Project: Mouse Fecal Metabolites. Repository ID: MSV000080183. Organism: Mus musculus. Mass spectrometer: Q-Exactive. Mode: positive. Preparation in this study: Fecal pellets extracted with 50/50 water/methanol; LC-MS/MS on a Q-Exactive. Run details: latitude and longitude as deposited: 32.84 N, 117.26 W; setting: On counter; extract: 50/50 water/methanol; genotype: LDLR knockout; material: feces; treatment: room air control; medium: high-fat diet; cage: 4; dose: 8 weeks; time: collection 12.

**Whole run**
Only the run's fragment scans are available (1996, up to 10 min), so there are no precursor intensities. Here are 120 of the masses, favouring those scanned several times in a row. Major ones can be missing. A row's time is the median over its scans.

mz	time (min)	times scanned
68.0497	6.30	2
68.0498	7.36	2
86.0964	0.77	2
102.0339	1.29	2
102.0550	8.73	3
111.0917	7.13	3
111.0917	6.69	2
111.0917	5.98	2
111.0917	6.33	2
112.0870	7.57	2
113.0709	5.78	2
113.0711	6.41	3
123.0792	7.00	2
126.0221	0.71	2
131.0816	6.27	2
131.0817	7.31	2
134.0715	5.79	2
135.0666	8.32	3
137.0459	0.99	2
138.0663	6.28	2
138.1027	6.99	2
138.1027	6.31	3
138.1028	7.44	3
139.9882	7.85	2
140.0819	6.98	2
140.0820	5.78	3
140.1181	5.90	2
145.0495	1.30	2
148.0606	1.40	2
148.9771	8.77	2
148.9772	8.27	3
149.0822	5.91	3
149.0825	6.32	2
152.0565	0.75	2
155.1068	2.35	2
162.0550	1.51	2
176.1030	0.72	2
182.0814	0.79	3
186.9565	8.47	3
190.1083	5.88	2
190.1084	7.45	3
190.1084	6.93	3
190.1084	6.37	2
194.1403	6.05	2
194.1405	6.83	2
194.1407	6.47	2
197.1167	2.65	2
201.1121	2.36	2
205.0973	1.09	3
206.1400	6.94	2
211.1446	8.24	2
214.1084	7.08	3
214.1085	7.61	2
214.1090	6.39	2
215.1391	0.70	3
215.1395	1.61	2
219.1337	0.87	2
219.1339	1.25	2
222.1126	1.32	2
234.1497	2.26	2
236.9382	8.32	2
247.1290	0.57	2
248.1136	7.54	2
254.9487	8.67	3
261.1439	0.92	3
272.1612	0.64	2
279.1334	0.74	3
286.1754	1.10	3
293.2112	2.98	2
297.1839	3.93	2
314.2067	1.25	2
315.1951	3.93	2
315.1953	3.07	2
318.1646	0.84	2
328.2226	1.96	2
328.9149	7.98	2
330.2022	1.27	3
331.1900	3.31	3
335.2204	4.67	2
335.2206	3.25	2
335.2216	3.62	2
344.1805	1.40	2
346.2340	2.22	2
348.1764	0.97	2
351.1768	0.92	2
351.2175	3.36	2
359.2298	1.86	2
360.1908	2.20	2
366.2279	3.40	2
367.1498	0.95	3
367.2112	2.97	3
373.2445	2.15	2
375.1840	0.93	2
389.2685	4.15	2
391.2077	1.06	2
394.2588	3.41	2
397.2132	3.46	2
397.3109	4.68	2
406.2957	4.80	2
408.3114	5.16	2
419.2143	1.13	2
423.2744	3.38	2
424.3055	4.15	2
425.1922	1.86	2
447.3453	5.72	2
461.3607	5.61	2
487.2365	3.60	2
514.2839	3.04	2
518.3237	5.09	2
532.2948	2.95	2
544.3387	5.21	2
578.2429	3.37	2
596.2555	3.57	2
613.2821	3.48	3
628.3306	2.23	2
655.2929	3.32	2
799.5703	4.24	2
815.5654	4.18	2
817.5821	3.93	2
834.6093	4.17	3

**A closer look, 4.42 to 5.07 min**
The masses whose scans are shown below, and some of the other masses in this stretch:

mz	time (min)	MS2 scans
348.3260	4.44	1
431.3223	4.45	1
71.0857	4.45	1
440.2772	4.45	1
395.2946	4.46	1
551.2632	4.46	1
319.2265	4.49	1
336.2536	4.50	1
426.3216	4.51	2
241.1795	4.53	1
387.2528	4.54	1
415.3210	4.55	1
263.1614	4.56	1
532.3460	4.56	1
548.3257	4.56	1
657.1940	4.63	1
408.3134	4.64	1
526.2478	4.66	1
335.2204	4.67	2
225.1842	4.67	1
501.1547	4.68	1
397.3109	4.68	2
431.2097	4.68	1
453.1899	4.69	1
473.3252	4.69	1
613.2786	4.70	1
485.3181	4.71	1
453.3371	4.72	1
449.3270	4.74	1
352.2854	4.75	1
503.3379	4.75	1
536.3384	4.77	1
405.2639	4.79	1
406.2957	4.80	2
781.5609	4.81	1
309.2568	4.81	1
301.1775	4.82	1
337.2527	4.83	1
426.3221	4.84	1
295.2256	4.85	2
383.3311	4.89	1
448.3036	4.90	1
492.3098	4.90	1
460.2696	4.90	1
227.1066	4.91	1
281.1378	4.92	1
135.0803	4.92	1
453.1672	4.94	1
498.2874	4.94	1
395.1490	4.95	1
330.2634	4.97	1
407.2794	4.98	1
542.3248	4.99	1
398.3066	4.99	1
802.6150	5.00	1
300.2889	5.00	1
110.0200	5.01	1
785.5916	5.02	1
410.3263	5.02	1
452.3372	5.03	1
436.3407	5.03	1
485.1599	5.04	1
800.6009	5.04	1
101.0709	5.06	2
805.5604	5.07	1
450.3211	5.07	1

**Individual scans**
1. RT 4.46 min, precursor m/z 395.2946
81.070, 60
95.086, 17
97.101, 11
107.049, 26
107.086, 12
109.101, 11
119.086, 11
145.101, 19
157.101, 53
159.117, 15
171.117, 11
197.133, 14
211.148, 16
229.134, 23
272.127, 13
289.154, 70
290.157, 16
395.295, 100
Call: The ion is C27H39O2+. Likely class: Steroids and steroid derivatives.
Assigned peaks: 81.070 = C6H9+ | 95.086 = C7H11+ | 97.101 = C7H13+ | 107.049 = C7H7O+ | 107.086 = C8H11+ | 109.101 = C8H13+ | 119.086 = C9H11+ | 145.101 = C11H13+ | 157.101 = C12H13+ | 159.117 = C12H15+ | 171.117 = C13H15+ | 197.133 = C15H17+ (C12H22O2 lost) | 211.148 = C16H19+ (C11H20O2 lost) | 395.295 = C27H39O2+ (precursor)

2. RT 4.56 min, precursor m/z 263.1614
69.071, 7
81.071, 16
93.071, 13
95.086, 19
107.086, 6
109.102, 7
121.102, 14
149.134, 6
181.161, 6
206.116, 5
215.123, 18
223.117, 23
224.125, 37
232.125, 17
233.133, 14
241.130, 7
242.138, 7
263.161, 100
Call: The ion is C14H24NaO3+. Another ion of the same compound would help confirm this.

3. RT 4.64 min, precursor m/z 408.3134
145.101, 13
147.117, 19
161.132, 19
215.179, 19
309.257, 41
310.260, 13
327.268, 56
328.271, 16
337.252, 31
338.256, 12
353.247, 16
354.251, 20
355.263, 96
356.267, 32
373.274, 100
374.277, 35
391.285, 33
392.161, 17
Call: Tentatively 12-Ketolithocholic acid, CC(CCC(=O)O)C1CCC2C3CCC4CC(O)CCC4(C)C3CC(=O)C12C (C24H38O4, [M+NH4]+). Likely class: Steroids and steroid derivatives.
Ranked candidates for C24H38O4 [M+NH4]+: 12-Ketolithocholic acid, CC(CCC(=O)O)C1CCC2C3CCC4CC(O)CCC4(C)C3CC(=O)C12C: 0.56 | 7beta-Hydroxy-12-oxo-5beta-cholan-24-oic Acid, CC(CCC(=O)O)C1CCC2C3C(O)CC4CCCCC4(C)C3CC(=O)C12C: 0.07 | 3a,7k-chenodeoxy-cholic-acid, CC(CCC(=O)O)C1CCC2C3C(=O)CC4CC(O)CCC4(C)C3CCC12C: 0.06 | not listed: 0.31
Assigned peaks: 145.101 = C11H13+ | 147.117 = C11H15+ | 161.132 = C12H17+ | 215.179 = C16H23+ (C8H19NO4 lost) | 309.257 = C23H33+ | 327.268 = C23H35O+ | 337.252 = C24H33O+ | 355.263 = C24H35O2+ (2 H2O + NH3 lost) | 373.274 = C24H37O3+ (H2O + NH3 lost) | 391.285 = C24H39O4+ (NH3 lost)

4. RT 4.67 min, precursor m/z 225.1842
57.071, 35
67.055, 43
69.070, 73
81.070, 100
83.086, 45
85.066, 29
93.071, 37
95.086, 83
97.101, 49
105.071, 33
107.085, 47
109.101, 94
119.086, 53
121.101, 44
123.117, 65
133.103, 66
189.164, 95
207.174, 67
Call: The ion is C14H25O2+.
Assigned peaks: 57.071 = C4H9+ (C10H16O2 lost) | 67.055 = C5H7+ (C9H18O2 lost) | 69.070 = C5H9+ (C9H16O2 lost) | 81.070 = C6H9+ (C8H16O2 lost) | 83.086 = C6H11+ (C8H14O2 lost) | 85.066 = C5H9O+ (C9H16O lost) | 93.071 = C7H9+ (C7H16O2 lost) | 95.086 = C7H11+ (C7H14O2 lost) | 97.101 = C7H13+ (C7H12O2 lost) | 107.085 = C8H11+ (C6H14O2 lost) | 109.101 = C8H13+ (C6H12O2 lost) | 119.086 = C9H11+ | 121.101 = C9H13+ (C5H12O2 lost) | 123.117 = C9H15+ (C5H10O2 lost) | 189.164 = C14H21+ (2 H2O lost) | 207.174 = C14H23O+ (H2O lost)

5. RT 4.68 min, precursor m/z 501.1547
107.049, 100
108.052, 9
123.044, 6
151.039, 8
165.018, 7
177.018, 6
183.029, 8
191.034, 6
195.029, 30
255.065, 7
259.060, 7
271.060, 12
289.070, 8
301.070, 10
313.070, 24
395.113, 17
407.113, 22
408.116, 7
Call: Likely formula C29H24O8 ([M+H]+, ion C29H25O8+). Likely class: Diarylheptanoids.
Ranked candidates for C29H24O8 [M+H]+: gericudranin D, O=C1c2c(O)c(Cc3ccc(O)cc3)c(O)c(Cc3ccc(O)cc3)c2OC(c2ccc(O)cc2)C1O: 0.13 | not listed: 0.87
Assigned peaks: 107.049 = C7H7O+ | 123.044 = C7H7O2+ | 151.039 = C8H7O3+ | 165.018 = C8H5O4+ | 177.018 = C9H5O4+ | 183.029 = C8H7O5+ | 191.034 = C10H7O4+ | 195.029 = C9H7O5+ | 255.065 = C15H11O4+ | 259.060 = C14H11O5+ | 271.060 = C15H11O5+ | 289.070 = C15H13O6+ | 301.070 = C16H13O6+ | 313.070 = C17H13O6+ (C12H12O2 lost) | 395.113 = C22H19O7+ (C7H6O lost) | 407.113 = C23H19O7+ (C6H6O lost)

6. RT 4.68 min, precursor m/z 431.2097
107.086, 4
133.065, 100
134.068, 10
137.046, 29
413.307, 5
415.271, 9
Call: Likely formula C24H30O7 ([M+H]+, ion C24H31O7+). Likely class: Benzene and substituted derivatives.
Assigned peaks: 107.086 = C8H11+ | 133.065 = C9H9O+

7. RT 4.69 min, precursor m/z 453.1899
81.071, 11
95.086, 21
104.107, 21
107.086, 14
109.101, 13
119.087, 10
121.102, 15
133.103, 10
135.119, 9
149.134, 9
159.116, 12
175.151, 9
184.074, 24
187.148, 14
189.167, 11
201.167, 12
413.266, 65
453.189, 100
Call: Comes out with scan 6, and together they fit one molecule, C24H30O7, as [M+H]+ there and [M+Na]+ here. Going by this scan only: Small ions: 159.116 C12H15+, 121.102 C9H13+, 109.101 C8H13+, 107.086 C8H11+, 104.107 C5H14NO+, 95.086 C7H11+, 81.071 C6H9+. Commonly read as 104.107 (choline), though other structures fit.

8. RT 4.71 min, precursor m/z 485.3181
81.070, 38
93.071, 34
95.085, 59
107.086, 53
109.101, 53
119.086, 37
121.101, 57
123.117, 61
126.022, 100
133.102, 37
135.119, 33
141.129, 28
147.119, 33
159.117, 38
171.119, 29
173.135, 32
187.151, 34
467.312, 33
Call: Small ions: 159.117 C12H15+, 133.102 C10H13+, 123.117 C9H15+, 121.101 C9H13+, 119.086 C9H11+, 109.101 C8H13+, 107.086 C8H11+, 95.085 C7H11+, 93.071 C7H9+, 81.070 C6H9+.

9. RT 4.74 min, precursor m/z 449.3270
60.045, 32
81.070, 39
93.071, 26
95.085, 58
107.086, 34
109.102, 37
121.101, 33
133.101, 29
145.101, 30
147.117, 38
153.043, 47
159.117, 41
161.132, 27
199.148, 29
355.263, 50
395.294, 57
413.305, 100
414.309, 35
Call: The ion is C27H45O5+. Likely class: Steroids and steroid derivatives.
Assigned peaks: 81.070 = C6H9+ | 93.071 = C7H9+ | 95.085 = C7H11+ | 107.086 = C8H11+ | 121.101 = C9H13+ | 133.101 = C10H13+ | 145.101 = C11H13+ | 147.117 = C11H15+ | 159.117 = C12H15+ | 161.132 = C12H17+ | 199.148 = C15H19+ | 355.263 = C24H35O2+ | 395.294 = C27H39O2+ (3 H2O lost) | 413.305 = C27H41O3+ (2 H2O lost)

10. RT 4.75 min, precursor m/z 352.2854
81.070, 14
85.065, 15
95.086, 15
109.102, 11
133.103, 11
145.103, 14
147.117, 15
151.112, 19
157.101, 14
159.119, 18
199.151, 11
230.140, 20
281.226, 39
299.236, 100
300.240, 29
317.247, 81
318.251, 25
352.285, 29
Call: Likely formula C21H34O3 ([M+NH4]+, ion C21H38NO3+). Likely class: Steroids and steroid derivatives.
Ranked candidates for C21H34O3 [M+NH4]+: 5alpha-pregnan-3alpha,11beta-diol-20-one, CC(=O)C1CCC2C3CCC4CC(O)CCC4(C)C3C(O)CC12C: 0.14 | CC(=O)C1CCC2C3CC(O)C4CC(O)CCC4(C)C3CCC12C: 0.10 | 3alpha,12alpha-Dihydroxy-5beta-pregnan-20-one, CC(=O)C1CCC2C3CCC4CC(O)CCC4(C)C3CC(O)C12C: 0.04 | CC(=O)C1(O)CCC2C3CCC4CC(O)CCC4(C)C3CCC21C: 0.04 | not listed: 0.68
Assigned peaks: 81.070 = C6H9+ | 85.065 = C5H9O+ | 95.086 = C7H11+ | 147.117 = C11H15+ | 151.112 = C10H15O+ | 157.101 = C12H13+ | 281.226 = C21H29+ | 299.236 = C21H31O+ (2 H2O + NH3 lost) | 317.247 = C21H33O2+ (H2O + NH3 lost) | 352.285 = C21H38NO3+ (precursor)

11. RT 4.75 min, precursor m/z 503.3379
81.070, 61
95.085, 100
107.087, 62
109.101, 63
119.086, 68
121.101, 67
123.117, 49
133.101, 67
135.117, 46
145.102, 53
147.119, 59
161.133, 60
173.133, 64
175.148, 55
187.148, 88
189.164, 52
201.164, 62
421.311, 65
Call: Likely formula C30H46O6 ([M+H]+, ion C30H47O6+).
Assigned peaks: 81.070 = C6H9+ | 95.085 = C7H11+ | 109.101 = C8H13+ | 119.086 = C9H11+ | 121.101 = C9H13+ | 123.117 = C9H15+ | 133.101 = C10H13+ | 135.117 = C10H15+ | 145.102 = C11H13+ | 161.133 = C12H17+ | 173.133 = C13H17+ | 175.148 = C13H19+ | 187.148 = C14H19+ | 189.164 = C14H21+ | 201.164 = C15H21+ | 421.311 = C29H41O2+

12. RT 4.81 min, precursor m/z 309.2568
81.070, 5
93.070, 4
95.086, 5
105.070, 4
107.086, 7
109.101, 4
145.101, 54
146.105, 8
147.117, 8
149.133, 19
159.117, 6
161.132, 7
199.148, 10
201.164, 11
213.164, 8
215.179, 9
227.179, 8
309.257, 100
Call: The ion is C23H33+. May be an in-source fragment.
Assigned peaks: 81.070 = C6H9+ | 93.070 = C7H9+ | 95.086 = C7H11+ | 105.070 = C8H9+ | 107.086 = C8H11+ | 109.101 = C8H13+ | 145.101 = C11H13+ (C12H20 lost) | 147.117 = C11H15+ (C12H18 lost) | 149.133 = C11H17+ (C12H16 lost) | 159.117 = C12H15+ (C11H18 lost) | 161.132 = C12H17+ (C11H16 lost) | 199.148 = C15H19+ (C8H14 lost) | 201.164 = C15H21+ (C8H12 lost) | 213.164 = C16H21+ (C7H12 lost) | 215.179 = C16H23+ (C7H10 lost) | 227.179 = C17H23+ (C6H10 lost) | 309.257 = C23H33+ (precursor)

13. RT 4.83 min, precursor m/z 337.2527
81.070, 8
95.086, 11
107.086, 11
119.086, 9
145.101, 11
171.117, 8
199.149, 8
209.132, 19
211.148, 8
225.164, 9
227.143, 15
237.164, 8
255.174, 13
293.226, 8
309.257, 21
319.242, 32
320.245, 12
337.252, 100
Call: The ion is C24H33O+. May be an in-source fragment.
Assigned peaks: 81.070 = C6H9+ | 95.086 = C7H11+ | 107.086 = C8H11+ | 119.086 = C9H11+ | 145.101 = C11H13+ (C13H20O lost) | 171.117 = C13H15+ (C11H18O lost) | 199.149 = C15H19+ (C9H14O lost) | 209.132 = C16H17+ (C8H16O lost) | 211.148 = C16H19+ (C8H14O lost) | 225.164 = C17H21+ (C7H12O lost) | 227.143 = C16H19O+ (C8H14 lost) | 237.164 = C18H21+ (C6H12O lost) | 255.174 = C18H23O+ (C6H10 lost) | 293.226 = C22H29+ (C2H4O lost) | 309.257 = C23H33+ (CO lost) | 319.242 = C24H31+ (H2O lost) | 337.252 = C24H33O+ (precursor)

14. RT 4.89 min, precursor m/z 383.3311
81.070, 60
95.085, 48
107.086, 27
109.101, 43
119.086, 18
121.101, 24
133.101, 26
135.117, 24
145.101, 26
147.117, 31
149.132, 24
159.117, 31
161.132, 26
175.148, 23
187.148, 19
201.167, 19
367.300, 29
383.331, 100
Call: The ion is C27H43O+. Likely class: Steroids and steroid derivatives.
Ranked candidates: CC(C=CC1CC1C)C1CCC2C3CCC4=CC(O)CCC4(C)C3CCC12C as [M+H]+: 0.10 | CC(CO)CC=CC(C)C1CCC2C3=CC=C4CCCCC4(C)C3CCC21C as [M+H]+: 0.07 | CC(C)C(=O)CCC(C)C1CCC2C3CC=C4C=CCCC4(C)C3CCC12C as [M+H]+: 0.04 | 7-dehydrodesmosterol, CC(C)=CCCC(C)C1CCC2C3=CC=C4CC(O)CCC4(C)C3CCC21C as [M+H]+: 0.03 | CC(C)=CCC(O)C(C)C1CCC2C3CC=C4CC(O)CCC4(C)C3CCC12C as [M+H-H2O]+: 0.03 | not listed: 0.73
Assigned peaks: 81.070 = C6H9+ | 95.085 = C7H11+ | 107.086 = C8H11+ | 109.101 = C8H13+ | 119.086 = C9H11+ | 121.101 = C9H13+ | 133.101 = C10H13+ | 135.117 = C10H15+ | 145.101 = C11H13+ | 147.117 = C11H15+ | 149.132 = C11H17+ | 159.117 = C12H15+ | 161.132 = C12H17+ | 175.148 = C13H19+ | 187.148 = C14H19+ (C13H24O lost) | 367.300 = C26H39O+ (CH4 lost) | 383.331 = C27H43O+ (precursor)

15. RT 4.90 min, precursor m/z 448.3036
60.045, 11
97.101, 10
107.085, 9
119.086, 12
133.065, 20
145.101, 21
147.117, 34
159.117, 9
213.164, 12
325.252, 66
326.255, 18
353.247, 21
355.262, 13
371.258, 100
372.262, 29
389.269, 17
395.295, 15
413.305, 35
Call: Likely formula C26H38O5 ([M+NH4]+, ion C26H42NO5+). Likely class: Steroids and steroid derivatives.
Assigned peaks: 97.101 = C7H13+ | 107.085 = C8H11+ | 119.086 = C9H11+ | 133.065 = C9H9O+ | 145.101 = C11H13+ | 147.117 = C11H15+ | 159.117 = C12H15+ | 213.164 = C16H21+ | 325.252 = C23H33O+ (C3H9NO4 lost) | 353.247 = C24H33O2+ | 355.262 = C24H35O2+ (C2H7NO3 lost) | 371.258 = C24H35O3+ (C2H7NO2 lost) | 389.269 = C24H37O4+ (C2H5NO lost)

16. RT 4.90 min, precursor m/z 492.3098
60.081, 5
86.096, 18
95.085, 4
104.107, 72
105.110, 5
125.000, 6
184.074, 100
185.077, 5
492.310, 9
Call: lysophosphatidylcholine; LPC 16:2; C24H46NO7P; [M+H]+.
Assigned peaks: 60.081 = C3H10N+ | 86.096 = C5H12N+ | 95.085 = C7H11+ | 104.107 = C5H14NO+ | 125.000 = C2H6O4P+ | 184.074 = C5H15NO4P+ | 492.310 = C24H47NO7P+ (precursor)

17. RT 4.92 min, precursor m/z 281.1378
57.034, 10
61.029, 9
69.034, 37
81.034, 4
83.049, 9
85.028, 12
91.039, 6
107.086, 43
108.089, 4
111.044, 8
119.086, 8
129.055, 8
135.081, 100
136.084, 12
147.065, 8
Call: The ion is C15H21O5+.
Ranked candidates for C15H22O6 [M+H-H2O]+: Cc1ccc(C2OC(CO)C(O)C(C(O)CO)O2)cc1C: 0.27 | Cc1ccc(C2OCC(O)C(C(O)C(O)CO)O2)cc1C: 0.09 | Cc1ccc(C2OCC(O)C(C(O)C(O)CO)O2)c(C)c1: 0.07 | not listed: 0.57
Assigned peaks: 57.034 = C3H5O+ | 61.029 = C2H5O2+ | 69.034 = C4H5O+ | 81.034 = C5H5O+ | 83.049 = C5H7O+ (C10H14O4 lost) | 85.028 = C4H5O2+ (C11H16O3 lost) | 91.039 = C3H7O3+ (C12H14O2 lost) | 107.086 = C8H11+ (C7H10O5 lost) | 111.044 = C6H7O2+ (C9H14O3 lost) | 119.086 = C9H11+ (C6H10O5 lost) | 129.055 = C6H9O3+ (C9H12O2 lost) | 135.081 = C9H11O+ (C6H10O4 lost) | 147.065 = C6H11O4+ (C9H10O lost)

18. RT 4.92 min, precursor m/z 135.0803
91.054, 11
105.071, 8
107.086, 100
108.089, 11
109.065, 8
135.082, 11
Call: The ion is C9H11O+. Likely class: Benzene and substituted derivatives.
Assigned peaks: 91.054 = C7H7+ (C2H4O lost) | 107.086 = C8H11+ (CO lost) | 109.065 = C7H9O+ (C2H2 lost)

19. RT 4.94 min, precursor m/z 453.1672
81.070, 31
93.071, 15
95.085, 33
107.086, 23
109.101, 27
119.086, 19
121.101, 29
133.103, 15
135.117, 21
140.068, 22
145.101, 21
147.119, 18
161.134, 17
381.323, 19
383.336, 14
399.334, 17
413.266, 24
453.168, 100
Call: Small ions: 145.101 C11H13+, 135.117 C10H15+, 121.101 C9H13+, 119.086 C9H11+, 109.101 C8H13+, 107.086 C8H11+, 95.085 C7H11+, 93.071 C7H9+, 81.070 C6H9+.

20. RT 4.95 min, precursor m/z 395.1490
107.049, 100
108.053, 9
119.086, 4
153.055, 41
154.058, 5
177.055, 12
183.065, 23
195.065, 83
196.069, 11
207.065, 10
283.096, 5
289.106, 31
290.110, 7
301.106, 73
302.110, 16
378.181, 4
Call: Likely formula C23H22O6 ([M+H]+, ion C23H23O6+). Likely class: Diarylheptanoids.
Ranked candidates for C23H22O6 [M+H]+: COc1cc(O)c(Cc2ccccc2O)c(O)c1C(=O)CCc1ccc(O)cc1: 0.47 | not listed: 0.53
Assigned peaks: 107.049 = C7H7O+ | 119.086 = C9H11+ | 153.055 = C8H9O3+ | 177.055 = C10H9O3+ | 183.065 = C9H11O4+ | 195.065 = C10H11O4+ | 207.065 = C11H11O4+ (C12H12O2 lost) | 283.096 = C17H15O4+ (C6H8O2 lost) | 289.106 = C16H17O5+ (C7H6O lost) | 301.106 = C17H17O5+ (C6H6O lost)

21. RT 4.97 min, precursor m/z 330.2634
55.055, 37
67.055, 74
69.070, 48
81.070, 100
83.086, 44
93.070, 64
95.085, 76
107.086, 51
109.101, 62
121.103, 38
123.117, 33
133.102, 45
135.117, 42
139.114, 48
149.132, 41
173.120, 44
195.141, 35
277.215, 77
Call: The ion is C18H36NO4+.
Assigned peaks: 55.055 = C4H7+ | 67.055 = C5H7+ | 69.070 = C5H9+ | 81.070 = C6H9+ | 83.086 = C6H11+ | 93.070 = C7H9+ | 95.085 = C7H11+ | 107.086 = C8H11+ | 109.101 = C8H13+ | 123.117 = C9H15+ | 133.102 = C10H13+ | 135.117 = C10H15+ | 149.132 = C11H17+ | 173.120 = C12H15N+• | 277.215 = C18H29O2+ (2 H2O + NH3 lost)

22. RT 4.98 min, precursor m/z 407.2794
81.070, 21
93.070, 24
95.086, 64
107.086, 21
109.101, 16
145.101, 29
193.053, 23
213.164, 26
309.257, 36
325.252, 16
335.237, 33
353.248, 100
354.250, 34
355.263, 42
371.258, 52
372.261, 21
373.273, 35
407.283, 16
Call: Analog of 12-Ketolithocholic acid (CC(CCC(=O)O)C1CCC2C3CCC4CC(O)CCC4(C)C3CC(=O)C12C); mass difference +15.9949, +O. 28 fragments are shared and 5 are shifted. Ion C24H39O5+, neutral C24H38O5. The formula is firmer than the structure.
Assigned peaks: 81.070 = C6H9+ | 93.070 = C7H9+ | 95.086 = C7H11+ | 107.086 = C8H11+ | 109.101 = C8H13+ | 145.101 = C11H13+ | 213.164 = C16H21+ (C8H18O5 lost) | 309.257 = C23H33+ | 325.252 = C23H33O+ | 335.237 = C24H31O+ | 353.248 = C24H33O2+ (3 H2O lost) | 371.258 = C24H35O3+ (2 H2O lost) | 407.283 = C24H39O5+ (precursor)

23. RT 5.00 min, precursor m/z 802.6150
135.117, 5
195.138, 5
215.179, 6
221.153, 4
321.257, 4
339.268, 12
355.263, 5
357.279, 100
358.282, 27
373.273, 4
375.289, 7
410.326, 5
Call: The ion is C48H84NO8+. Another ion of the same compound would help confirm this.
Assigned peaks: 135.117 = C10H15+ | 195.138 = C12H19O2+ | 215.179 = C16H23+ | 221.153 = C14H21O2+ | 321.257 = C24H33+ | 339.268 = C24H35O+ | 355.263 = C24H35O2+ | 357.279 = C24H37O2+ | 373.273 = C24H37O3+ | 375.289 = C24H39O3+ | 410.326 = C24H44NO4+

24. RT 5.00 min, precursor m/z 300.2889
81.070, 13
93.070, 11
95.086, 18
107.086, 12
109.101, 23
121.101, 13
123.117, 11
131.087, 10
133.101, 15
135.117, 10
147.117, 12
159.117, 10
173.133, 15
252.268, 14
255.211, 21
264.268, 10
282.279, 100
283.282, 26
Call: The ion is C18H38NO2+.
Assigned peaks: 81.070 = C6H9+ | 93.070 = C7H9+ | 95.086 = C7H11+ | 107.086 = C8H11+ | 109.101 = C8H13+ | 121.101 = C9H13+ | 123.117 = C9H15+ | 133.101 = C10H13+ | 135.117 = C10H15+ | 147.117 = C11H15+ | 252.268 = C17H34N+ (CH4O2 lost) | 264.268 = C18H34N+ (2 H2O lost) | 282.279 = C18H36NO+ (H2O lost)

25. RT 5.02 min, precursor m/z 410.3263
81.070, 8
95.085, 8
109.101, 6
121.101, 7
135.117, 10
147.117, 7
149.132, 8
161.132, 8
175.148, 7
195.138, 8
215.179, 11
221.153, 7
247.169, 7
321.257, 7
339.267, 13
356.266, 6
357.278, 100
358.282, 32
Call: [M+NH4]+ of Deoxycholic acid (C24H40O4); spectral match. C1C(O)CCC2(C)C1CCC1C2CC(O)C2(C)C(C(C)CCC(=O)O)CCC12 Alternative with the same formula: ChenoDeoxyCholic acid (CC(CCC(=O)O)C1CCC2C3C(O)CC4CC(O)CCC4(C)C3CCC12C). (Lipids and lipid-like molecules > Steroids and steroid derivatives).
Assigned peaks: 81.070 = C6H9+ | 95.085 = C7H11+ | 109.101 = C8H13+ | 121.101 = C9H13+ | 135.117 = C10H15+ | 147.117 = C11H15+ | 149.132 = C11H17+ | 161.132 = C12H17+ | 175.148 = C13H19+ | 195.138 = C12H19O2+ | 215.179 = C16H23+ | 221.153 = C14H21O2+ (C10H23NO2 lost) | 321.257 = C24H33+ | 339.267 = C24H35O+ | 357.278 = C24H37O2+ (2 H2O + NH3 lost)

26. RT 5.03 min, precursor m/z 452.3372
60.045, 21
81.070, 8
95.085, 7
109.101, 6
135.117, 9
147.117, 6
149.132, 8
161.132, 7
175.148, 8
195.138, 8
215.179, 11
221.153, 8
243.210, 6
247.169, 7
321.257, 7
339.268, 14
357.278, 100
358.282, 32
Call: The ion is C26H46NO5+. Likely class: Steroids and steroid derivatives.
Assigned peaks: 81.070 = C6H9+ | 95.085 = C7H11+ | 109.101 = C8H13+ | 135.117 = C10H15+ | 147.117 = C11H15+ | 149.132 = C11H17+ | 161.132 = C12H17+ | 175.148 = C13H19+ | 195.138 = C12H19O2+ | 215.179 = C16H23+ | 221.153 = C14H21O2+ | 243.210 = C18H27+ | 247.169 = C16H23O2+ | 321.257 = C24H33+ | 339.268 = C24H35O+ | 357.278 = C24H37O2+

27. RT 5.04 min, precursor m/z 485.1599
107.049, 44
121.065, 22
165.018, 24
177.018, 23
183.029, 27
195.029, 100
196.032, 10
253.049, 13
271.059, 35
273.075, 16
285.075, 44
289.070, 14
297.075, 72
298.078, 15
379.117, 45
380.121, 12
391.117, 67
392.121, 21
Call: Likely formula C29H24O7 ([M+H]+, ion C29H25O7+). Likely class: Diarylheptanoids.
Assigned peaks: 107.049 = C7H7O+ | 121.065 = C8H9O+ | 165.018 = C8H5O4+ | 177.018 = C9H5O4+ | 183.029 = C8H7O5+ | 195.029 = C9H7O5+ | 253.049 = C15H9O4+ | 271.059 = C15H11O5+ | 273.075 = C15H13O5+ | 285.075 = C16H13O5+ | 289.070 = C15H13O6+ (C14H12O lost) | 297.075 = C17H13O5+ (C12H12O2 lost) | 379.117 = C22H19O6+ (C7H6O lost) | 391.117 = C23H19O6+ (C6H6O lost)

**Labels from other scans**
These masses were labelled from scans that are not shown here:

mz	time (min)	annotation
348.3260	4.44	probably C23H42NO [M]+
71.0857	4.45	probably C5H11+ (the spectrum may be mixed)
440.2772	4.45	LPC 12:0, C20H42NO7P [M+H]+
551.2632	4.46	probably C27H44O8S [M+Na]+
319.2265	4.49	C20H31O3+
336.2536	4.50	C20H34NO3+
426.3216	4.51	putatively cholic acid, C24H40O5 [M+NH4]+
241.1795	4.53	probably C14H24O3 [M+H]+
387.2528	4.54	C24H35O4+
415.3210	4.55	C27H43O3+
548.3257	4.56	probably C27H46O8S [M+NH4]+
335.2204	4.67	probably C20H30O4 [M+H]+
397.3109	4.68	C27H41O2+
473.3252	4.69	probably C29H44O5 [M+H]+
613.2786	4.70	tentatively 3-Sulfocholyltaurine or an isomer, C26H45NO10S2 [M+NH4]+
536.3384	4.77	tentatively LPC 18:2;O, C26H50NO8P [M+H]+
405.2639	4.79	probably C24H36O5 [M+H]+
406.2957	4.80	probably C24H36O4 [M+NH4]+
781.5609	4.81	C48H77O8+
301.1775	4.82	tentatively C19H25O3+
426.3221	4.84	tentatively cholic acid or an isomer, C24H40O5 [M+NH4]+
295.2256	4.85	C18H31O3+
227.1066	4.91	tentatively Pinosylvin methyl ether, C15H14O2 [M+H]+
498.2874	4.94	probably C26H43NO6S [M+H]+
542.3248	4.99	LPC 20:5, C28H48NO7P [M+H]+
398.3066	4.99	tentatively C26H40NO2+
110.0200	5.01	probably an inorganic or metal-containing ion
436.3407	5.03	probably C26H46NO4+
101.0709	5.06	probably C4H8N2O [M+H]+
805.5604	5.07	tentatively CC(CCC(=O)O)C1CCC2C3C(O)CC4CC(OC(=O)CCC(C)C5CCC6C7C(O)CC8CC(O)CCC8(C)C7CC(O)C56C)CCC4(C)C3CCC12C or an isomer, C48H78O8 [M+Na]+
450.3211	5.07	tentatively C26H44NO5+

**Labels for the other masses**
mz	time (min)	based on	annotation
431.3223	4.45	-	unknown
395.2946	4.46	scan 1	C27H39O2+
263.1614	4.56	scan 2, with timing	probably [M+Na]+ of the molecule that gives 241.1795 (C14H24O3)
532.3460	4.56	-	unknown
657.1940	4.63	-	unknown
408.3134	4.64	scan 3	tentatively 12-Ketolithocholic acid, C24H38O4 [M+NH4]+
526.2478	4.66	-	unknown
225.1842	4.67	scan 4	C14H25O2+
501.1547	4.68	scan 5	probably C29H24O8 [M+H]+
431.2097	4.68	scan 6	probably C24H30O7 [M+H]+
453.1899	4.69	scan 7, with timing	probably [M+Na]+ of the molecule that gives 431.2097 (C24H30O7)
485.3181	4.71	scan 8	unknown
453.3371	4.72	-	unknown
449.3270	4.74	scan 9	C27H45O5+
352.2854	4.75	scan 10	probably C21H34O3 [M+NH4]+
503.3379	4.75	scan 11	probably C30H46O6 [M+H]+
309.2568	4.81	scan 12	probably C23H33+
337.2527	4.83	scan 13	C24H33O+
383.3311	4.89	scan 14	C27H43O+
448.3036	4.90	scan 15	probably C26H38O5 [M+NH4]+
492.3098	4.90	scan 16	LPC 16:2, C24H46NO7P [M+H]+
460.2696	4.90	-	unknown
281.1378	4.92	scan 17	C15H21O5+
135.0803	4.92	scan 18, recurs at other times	C9H11O+ (perhaps background, or a peak's tail)
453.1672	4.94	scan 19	unknown
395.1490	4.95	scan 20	probably C23H22O6 [M+H]+
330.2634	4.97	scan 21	C18H36NO4+
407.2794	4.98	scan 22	C24H39O5+
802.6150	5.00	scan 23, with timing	probably [2M+NH4]+ of the molecule that gives 410.3263 (putatively Deoxycholic acid or an isomer)
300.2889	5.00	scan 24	C18H38NO2+
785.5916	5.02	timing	probably [2M+H]+ of the molecule that gives 410.3263 (putatively Deoxycholic acid or an isomer)
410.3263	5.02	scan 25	putatively Deoxycholic acid or an isomer, C24H40O4 [M+NH4]+
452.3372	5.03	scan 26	C26H46NO5+
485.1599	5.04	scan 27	probably C29H24O7 [M+H]+
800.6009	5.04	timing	probably [M+NH4]+ of the molecule that gives 805.5604 (C48H78O8)

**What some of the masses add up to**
- At 4.53 min, 2 masses probably come from one molecule, C14H24O3: 241.1795 [M+H]+ and 263.1614 [M+Na]+.
- At 4.68 min, 2 masses probably come from one molecule, C24H30O7: 431.2097 [M+H]+ and 453.1899 [M+Na]+.
- At 5.02 min, 3 masses probably come from one molecule, putatively Deoxycholic acid or an isomer (C24H40O4): 410.3263 [M+NH4]+, 785.5916 [2M+H]+ and 802.6150 [2M+NH4]+.
- At 5.07 min, 2 masses probably come from one molecule, tentatively CC(CCC(=O)O)C1CCC2C3C(O)CC4CC(OC(=O)CCC(C)C5CCC6C7C(O)CC8CC(O)CCC8(C)C7CC(O)C56C)CCC4(C)C3CCC12C or an isomer (C48H78O8): 805.5604 [M+Na]+ and 800.6009 [M+NH4]+.